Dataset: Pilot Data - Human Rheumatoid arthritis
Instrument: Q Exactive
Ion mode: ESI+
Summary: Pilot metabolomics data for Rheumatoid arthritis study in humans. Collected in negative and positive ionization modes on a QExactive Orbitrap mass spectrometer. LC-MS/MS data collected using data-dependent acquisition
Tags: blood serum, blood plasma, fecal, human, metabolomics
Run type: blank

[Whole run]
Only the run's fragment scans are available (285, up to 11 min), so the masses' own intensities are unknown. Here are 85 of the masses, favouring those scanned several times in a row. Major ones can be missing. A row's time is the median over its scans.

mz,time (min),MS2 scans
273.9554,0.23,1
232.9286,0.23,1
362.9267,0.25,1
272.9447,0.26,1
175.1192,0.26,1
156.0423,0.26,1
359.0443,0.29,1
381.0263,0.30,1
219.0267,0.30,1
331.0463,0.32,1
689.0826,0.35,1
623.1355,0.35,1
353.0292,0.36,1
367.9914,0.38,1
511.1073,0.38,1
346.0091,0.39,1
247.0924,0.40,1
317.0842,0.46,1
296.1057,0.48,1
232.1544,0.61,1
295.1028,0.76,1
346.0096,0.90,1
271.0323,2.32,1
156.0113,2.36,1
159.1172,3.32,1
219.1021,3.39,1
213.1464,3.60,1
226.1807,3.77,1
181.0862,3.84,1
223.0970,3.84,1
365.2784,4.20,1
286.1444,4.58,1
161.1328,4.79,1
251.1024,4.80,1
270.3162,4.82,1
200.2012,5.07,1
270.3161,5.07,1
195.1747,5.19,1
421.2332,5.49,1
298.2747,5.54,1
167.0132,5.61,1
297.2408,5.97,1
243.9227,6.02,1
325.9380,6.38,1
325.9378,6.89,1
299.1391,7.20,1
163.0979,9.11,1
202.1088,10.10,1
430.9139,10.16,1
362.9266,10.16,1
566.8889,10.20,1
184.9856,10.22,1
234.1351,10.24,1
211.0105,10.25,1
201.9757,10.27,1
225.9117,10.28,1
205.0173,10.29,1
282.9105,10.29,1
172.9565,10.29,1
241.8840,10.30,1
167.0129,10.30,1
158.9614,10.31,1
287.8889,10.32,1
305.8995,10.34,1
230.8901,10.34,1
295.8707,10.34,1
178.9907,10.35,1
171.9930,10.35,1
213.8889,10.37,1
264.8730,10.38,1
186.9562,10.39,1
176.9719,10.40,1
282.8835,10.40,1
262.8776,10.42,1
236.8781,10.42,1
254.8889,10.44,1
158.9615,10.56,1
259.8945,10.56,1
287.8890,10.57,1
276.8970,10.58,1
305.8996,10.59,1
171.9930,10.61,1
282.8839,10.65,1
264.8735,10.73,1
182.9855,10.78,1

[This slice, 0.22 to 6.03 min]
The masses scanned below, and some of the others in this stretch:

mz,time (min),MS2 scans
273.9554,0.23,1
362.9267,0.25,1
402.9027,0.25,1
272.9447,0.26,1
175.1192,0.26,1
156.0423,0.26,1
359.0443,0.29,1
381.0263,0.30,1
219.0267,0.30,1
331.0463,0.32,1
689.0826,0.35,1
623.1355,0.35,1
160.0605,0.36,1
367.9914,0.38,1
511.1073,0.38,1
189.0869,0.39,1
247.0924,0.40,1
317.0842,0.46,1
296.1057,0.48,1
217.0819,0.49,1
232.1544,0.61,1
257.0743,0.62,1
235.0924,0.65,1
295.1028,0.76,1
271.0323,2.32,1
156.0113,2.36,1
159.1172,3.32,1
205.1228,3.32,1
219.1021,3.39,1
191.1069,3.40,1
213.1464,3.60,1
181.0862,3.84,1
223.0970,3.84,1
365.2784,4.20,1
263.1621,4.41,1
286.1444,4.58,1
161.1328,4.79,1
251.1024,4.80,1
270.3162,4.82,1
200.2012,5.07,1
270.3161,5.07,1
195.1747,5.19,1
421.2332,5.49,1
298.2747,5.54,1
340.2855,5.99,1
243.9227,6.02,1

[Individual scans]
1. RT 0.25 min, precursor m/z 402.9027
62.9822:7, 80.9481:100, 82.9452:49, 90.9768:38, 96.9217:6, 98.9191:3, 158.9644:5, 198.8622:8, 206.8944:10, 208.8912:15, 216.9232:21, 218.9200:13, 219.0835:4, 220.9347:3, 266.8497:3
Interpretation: Likely inorganic or metal-containing ion.

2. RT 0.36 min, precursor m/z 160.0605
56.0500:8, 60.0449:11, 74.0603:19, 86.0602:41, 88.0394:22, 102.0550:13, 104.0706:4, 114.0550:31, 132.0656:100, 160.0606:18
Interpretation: The ion is C6H10NO4+. Class: Carboxylic acids and derivatives. Possibly formed in the source.
Annotated peaks: m/z 160.0606 precursor; m/z 132.0656 C5H10NO3+ (CO lost); m/z 114.0550 C5H8NO2+ (CH2O2 lost); m/z 102.0550 C4H8NO2+ (C2H2O2 lost); m/z 88.0394 C3H6NO2+ (C3H4O2 lost); m/z 86.0602 C4H8NO+ (C2H2O3 lost); m/z 74.0603 C3H8NO+ (C3H2O3 lost); m/z 60.0449 C2H6NO+; m/z 56.0500 C3H6N+

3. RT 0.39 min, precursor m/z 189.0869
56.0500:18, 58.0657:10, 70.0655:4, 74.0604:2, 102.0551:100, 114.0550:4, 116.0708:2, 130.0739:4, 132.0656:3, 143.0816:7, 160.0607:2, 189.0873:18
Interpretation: The ion is C7H13N2O4+. Possibly formed in the source.
Annotated peaks: m/z 189.0873 precursor; m/z 143.0816 C6H11N2O2+ (CH2O2 lost); m/z 114.0550 C5H8NO2+ (C2H5NO2 lost); m/z 102.0551 C4H8NO2+ (C3H5NO2 lost); m/z 70.0655 C4H8N+; m/z 58.0657 C3H8N+; m/z 56.0500 C3H6N+

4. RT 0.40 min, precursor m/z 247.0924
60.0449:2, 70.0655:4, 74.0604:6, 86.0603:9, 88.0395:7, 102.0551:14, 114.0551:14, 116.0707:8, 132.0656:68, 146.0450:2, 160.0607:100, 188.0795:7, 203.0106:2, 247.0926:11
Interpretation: The ion is C9H15N2O6+. Class: Carboxylic acids and derivatives.
Chance of each structure: 17% O=C(O)CN(CO)CCN(CC(=O)O)CC(=O)O as [M+H-H2O]+; 6% C=[N+](CCN(CC(=O)O)CC(=O)O)CC(=O)O as [M]+; 77% not listed
Annotated peaks: m/z 247.0926 precursor; m/z 160.0607 C6H10NO4+ (C3H5NO2 lost); m/z 132.0656 C5H10NO3+; m/z 116.0707 C5H10NO2+; m/z 114.0551 C5H8NO2+; m/z 102.0551 C4H8NO2+; m/z 88.0395 C3H6NO2+; m/z 86.0603 C4H8NO+; m/z 74.0604 C3H8NO+; m/z 70.0655 C4H8N+

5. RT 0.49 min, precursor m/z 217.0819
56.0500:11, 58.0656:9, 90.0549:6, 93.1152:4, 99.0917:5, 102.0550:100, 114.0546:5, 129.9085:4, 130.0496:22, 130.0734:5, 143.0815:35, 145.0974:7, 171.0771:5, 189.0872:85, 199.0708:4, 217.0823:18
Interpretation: Likely formula C8H12N2O5 ([M+H]+, ion C8H13N2O5+).
Chance of each structure: 29% 2-[4-(carboxymethyl)-3-oxopiperazin-1-yl]acetic acid, O=C(O)CN1CCN(CC(=O)O)C(=O)C1 as [M+H]+; 18% Ethylenediaminetriacetic acid, O=C(O)CNCCN(CC(=O)O)CC(=O)O as [M+H-H2O]+; 53% not listed
Annotated peaks: m/z 217.0823 precursor; m/z 199.0708 C8H11N2O4+ (H2O lost); m/z 189.0872 C7H13N2O4+ (CO lost); m/z 171.0771 C7H11N2O3+ (CH2O2 lost); m/z 145.0974 C6H13N2O2+ (C2O3 lost); m/z 143.0815 C6H11N2O2+ (C2H2O3 lost); m/z 130.0496 C5H8NO3+ (C3H5NO2 lost); m/z 114.0546 C5H8NO2+; m/z 102.0550 C4H8NO2+; m/z 99.0917 C5H11N2+; m/z 90.0549 C3H8NO2+; m/z 58.0656 C3H8N+; m/z 56.0500 C3H6N+

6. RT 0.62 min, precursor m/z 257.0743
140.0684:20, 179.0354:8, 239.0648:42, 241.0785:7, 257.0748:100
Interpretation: The ion is C8H14N2NaO6+. Another ion of the same compound would help confirm this.
Annotated peaks: m/z 257.0748 precursor; m/z 239.0648 C8H12N2NaO5+ (H2O lost); m/z 140.0684 C5H11NNaO2+

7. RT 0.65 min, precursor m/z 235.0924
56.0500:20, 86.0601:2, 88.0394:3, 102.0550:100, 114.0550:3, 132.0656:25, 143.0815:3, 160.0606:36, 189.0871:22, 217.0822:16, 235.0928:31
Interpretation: [M+H]+ of C8H14N2O6, probably Ethylenediaminetriacetic acid, O=C(O)CNCCN(CC(=O)O)CC(=O)O.
Chance of each structure for C8H14N2O6 [M+H]+: 71% Ethylenediaminetriacetic acid, O=C(O)CNCCN(CC(=O)O)CC(=O)O; 29% not listed
Annotated peaks: m/z 235.0928 precursor; m/z 217.0822 C8H13N2O5+ (H2O lost); m/z 189.0871 C7H13N2O4+ (CH2O2 lost); m/z 160.0606 C6H10NO4+ (C2H5NO2 lost); m/z 132.0656 C5H10NO3+; m/z 102.0550 C4H8NO2+; m/z 56.0500 C3H6N+

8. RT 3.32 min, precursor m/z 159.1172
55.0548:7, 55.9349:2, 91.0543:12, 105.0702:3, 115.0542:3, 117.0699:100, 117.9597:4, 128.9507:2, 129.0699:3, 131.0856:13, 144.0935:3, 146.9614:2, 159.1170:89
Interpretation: The ion is C12H15+. Possibly formed in the source.
Annotated peaks: m/z 159.1170 precursor; m/z 131.0856 C10H11+ (C2H4 lost); m/z 117.0699 C9H9+ (C3H6 lost); m/z 91.0543 C7H7+ (C5H8 lost); m/z 55.0548 C4H7+

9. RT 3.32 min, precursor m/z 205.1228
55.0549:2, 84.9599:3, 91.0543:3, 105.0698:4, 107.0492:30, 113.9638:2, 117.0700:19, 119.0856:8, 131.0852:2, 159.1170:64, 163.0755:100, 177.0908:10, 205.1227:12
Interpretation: The ion is C13H17O2+.
Annotated peaks: m/z 205.1227 precursor; m/z 177.0908 C11H13O2+ (C2H4 lost); m/z 163.0755 C10H11O2+ (C3H6 lost); m/z 159.1170 C12H15+ (CH2O2 lost); m/z 119.0856 C9H11+ (C4H6O2 lost); m/z 117.0700 C9H9+ (C4H8O2 lost); m/z 107.0492 C7H7O+ (C6H10O lost); m/z 105.0698 C8H9+

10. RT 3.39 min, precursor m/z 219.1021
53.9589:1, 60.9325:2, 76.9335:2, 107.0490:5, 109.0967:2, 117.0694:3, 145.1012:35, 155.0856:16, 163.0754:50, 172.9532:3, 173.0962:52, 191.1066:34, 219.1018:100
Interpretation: The ion is C13H15O3+.
Annotated peaks: m/z 219.1018 precursor; m/z 191.1066 C12H15O2+ (CO lost); m/z 173.0962 C12H13O+ (CH2O2 lost); m/z 163.0754 C10H11O2+ (C3H4O lost); m/z 155.0856 C12H11+ (CH2O2 + H2O lost); m/z 145.1012 C11H13+ (C2H2O3 lost); m/z 117.0694 C9H9+; m/z 107.0490 C7H7O+

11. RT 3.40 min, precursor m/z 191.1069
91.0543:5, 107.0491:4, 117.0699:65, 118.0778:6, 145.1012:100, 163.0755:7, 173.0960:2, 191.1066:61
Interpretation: The ion is C12H15O2+. Possibly formed in the source.
Annotated peaks: m/z 191.1066 precursor; m/z 163.0755 C10H11O2+ (C2H4 lost); m/z 145.1012 C11H13+ (CH2O2 lost); m/z 117.0699 C9H9+ (C3H6O2 lost); m/z 91.0543 C7H7+

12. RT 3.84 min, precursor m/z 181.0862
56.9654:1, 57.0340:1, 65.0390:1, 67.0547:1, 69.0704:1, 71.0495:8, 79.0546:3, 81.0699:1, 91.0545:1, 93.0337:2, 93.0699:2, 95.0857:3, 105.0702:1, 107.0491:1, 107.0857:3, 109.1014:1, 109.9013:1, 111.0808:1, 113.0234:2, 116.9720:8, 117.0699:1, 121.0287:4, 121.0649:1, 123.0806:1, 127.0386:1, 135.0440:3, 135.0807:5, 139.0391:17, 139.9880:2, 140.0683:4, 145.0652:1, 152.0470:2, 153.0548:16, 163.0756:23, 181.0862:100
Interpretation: The ion is C10H13O3+.
Annotated peaks: m/z 181.0862 precursor; m/z 163.0756 C10H11O2+ (H2O lost); m/z 153.0548 C8H9O3+ (C2H4 lost); m/z 139.0391 C7H7O3+ (C3H6 lost); m/z 135.0807 C9H11O+ (CH2O2 lost); m/z 135.0440 C8H7O2+ (C2H6O lost); m/z 123.0806 C8H11O+ (C2H2O2 lost); m/z 121.0287 C7H5O2+ (C3H8O lost); m/z 113.0234 C5H5O3+ (C5H8 lost); m/z 107.0857 C8H11+ (C2H2O3 lost); m/z 107.0491 C7H7O+ (C3H6O2 lost); m/z 95.0857 C7H11+ (C3H2O3 lost); m/z 93.0699 C7H9+ (C3H4O3 lost); m/z 93.0337 C6H5O+ (C4H8O2 lost); m/z 91.0545 C7H7+ (C3H6O3 lost); m/z 79.0546 C6H7+; m/z 71.0495 C4H7O+; m/z 57.0340 C3H5O+

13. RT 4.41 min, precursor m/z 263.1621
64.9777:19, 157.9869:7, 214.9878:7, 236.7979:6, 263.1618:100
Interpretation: The ion is C14H24NaO3+. Another ion of the same compound would help confirm this.

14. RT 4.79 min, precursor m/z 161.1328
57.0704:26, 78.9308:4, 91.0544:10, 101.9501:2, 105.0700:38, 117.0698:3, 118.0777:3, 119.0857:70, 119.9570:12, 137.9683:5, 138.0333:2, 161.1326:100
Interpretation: The ion is C12H17+. Class: Benzene and substituted derivatives.
Chance of each structure: 37% 1-[4-(2-methylpropyl)phenyl]ethan-1-ol, CC(C)Cc1ccc(C(C)O)cc1 as [M+H-H2O]+; 3% 1-ethenyl-4-(2-methylpropyl)benzene, C=Cc1ccc(CC(C)C)cc1 as [M+H]+; 60% not listed
Annotated peaks: m/z 161.1326 precursor; m/z 119.0857 C9H11+ (C3H6 lost); m/z 117.0698 C9H9+ (C3H8 lost); m/z 105.0700 C8H9+ (C4H8 lost); m/z 91.0544 C7H7+ (C5H10 lost); m/z 57.0704 C4H9+

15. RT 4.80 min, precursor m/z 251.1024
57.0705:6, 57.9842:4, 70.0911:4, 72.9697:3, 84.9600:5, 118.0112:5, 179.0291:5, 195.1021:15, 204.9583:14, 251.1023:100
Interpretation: Best ion formula, uncertain: C12H15N2O4+.

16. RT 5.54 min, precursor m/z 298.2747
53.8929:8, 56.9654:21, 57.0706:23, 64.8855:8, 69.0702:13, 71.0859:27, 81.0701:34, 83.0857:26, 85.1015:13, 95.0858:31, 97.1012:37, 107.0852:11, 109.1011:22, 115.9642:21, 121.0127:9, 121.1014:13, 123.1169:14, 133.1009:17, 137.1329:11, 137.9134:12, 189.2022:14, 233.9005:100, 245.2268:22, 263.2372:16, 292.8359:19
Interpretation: The ion is C18H36NO2+.
Annotated peaks: m/z 263.2372 C18H31O+ (H2O + NH3 lost); m/z 245.2268 C18H29+ (2 H2O + NH3 lost); m/z 137.1329 C10H17+; m/z 133.1009 C10H13+; m/z 123.1169 C9H15+; m/z 121.1014 C9H13+; m/z 109.1011 C8H13+; m/z 107.0852 C8H11+; m/z 97.1012 C7H13+; m/z 95.0858 C7H11+; m/z 85.1015 C6H13+; m/z 83.0857 C6H11+; m/z 81.0701 C6H9+; m/z 71.0859 C5H11+; m/z 69.0702 C5H9+; m/z 57.0706 C4H9+

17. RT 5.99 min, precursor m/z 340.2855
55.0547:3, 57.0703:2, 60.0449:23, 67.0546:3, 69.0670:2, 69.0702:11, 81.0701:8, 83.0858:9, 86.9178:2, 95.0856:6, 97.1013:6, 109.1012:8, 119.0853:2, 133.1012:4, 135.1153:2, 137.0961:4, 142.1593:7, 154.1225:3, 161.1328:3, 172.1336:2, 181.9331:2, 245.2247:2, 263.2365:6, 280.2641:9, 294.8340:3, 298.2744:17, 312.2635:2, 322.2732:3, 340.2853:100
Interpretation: The ion is C20H38NO3+.
Annotated peaks: m/z 340.2853 precursor; m/z 322.2732 C20H36NO2+ (H2O lost); m/z 298.2744 C18H36NO2+ (C2H2O lost); m/z 280.2641 C18H34NO+ (C2H4O2 lost); m/z 263.2365 C18H31O+ (C2H7NO2 lost); m/z 172.1336 C9H18NO2+; m/z 161.1328 C12H17+; m/z 154.1225 C9H16NO+; m/z 142.1593 C9H20N+; m/z 137.0961 C9H13O+; m/z 133.1012 C10H13+; m/z 119.0853 C9H11+; m/z 109.1012 C8H13+; m/z 97.1013 C7H13+; m/z 95.0856 C7H11+; m/z 83.0858 C6H11+; m/z 81.0701 C6H9+; m/z 69.0702 C5H9+; m/z 67.0546 C5H7+; m/z 60.0449 C2H6NO+; m/z 57.0703 C4H9+; m/z 55.0547 C4H7+

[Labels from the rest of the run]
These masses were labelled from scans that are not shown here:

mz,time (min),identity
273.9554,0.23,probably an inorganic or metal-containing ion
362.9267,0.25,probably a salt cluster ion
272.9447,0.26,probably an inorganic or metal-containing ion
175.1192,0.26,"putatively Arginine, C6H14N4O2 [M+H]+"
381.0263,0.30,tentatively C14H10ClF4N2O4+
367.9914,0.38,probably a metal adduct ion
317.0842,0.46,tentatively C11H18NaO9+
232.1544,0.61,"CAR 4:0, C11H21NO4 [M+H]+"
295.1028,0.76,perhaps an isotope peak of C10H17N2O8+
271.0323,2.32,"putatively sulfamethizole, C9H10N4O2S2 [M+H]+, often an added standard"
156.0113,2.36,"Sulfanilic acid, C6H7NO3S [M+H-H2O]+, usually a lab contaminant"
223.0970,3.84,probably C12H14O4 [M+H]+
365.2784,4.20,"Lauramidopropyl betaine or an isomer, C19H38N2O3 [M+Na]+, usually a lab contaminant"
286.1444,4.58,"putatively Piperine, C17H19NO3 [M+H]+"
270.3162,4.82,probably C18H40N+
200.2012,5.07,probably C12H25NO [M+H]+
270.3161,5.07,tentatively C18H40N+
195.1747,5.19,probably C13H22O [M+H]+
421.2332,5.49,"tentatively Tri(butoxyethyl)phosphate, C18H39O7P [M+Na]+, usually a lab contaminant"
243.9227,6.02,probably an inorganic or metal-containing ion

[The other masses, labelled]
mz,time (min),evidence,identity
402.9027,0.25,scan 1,probably an inorganic or metal-containing ion
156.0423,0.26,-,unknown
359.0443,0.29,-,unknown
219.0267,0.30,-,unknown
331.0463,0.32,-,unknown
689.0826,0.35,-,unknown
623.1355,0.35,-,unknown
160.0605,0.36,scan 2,C6H10NO4+
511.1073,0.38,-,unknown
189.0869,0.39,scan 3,C7H13N2O4+
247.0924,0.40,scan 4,C9H15N2O6+
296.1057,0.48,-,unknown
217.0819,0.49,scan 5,probably C8H12N2O5 [M+H]+
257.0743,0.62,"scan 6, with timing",probably [M+Na]+ of the molecule that gives 235.0924 (likely Ethylenediaminetriacetic acid)
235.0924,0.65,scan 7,"likely Ethylenediaminetriacetic acid, C8H14N2O6 [M+H]+"
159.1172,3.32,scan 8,C12H15+
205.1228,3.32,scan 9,C13H17O2+
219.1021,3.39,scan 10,C13H15O3+
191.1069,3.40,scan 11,C12H15O2+
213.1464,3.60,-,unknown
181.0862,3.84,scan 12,C10H13O3+
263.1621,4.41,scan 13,probably C14H24NaO3+
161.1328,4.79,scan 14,C12H17+
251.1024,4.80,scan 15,tentatively C12H15N2O4+
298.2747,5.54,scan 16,C18H36NO2+
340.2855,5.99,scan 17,C20H38NO3+

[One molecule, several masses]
- At 0.65 min, 2 masses probably come from one molecule, likely Ethylenediaminetriacetic acid (C8H14N2O6): 235.0924 [M+H]+ and 257.0743 [M+Na]+.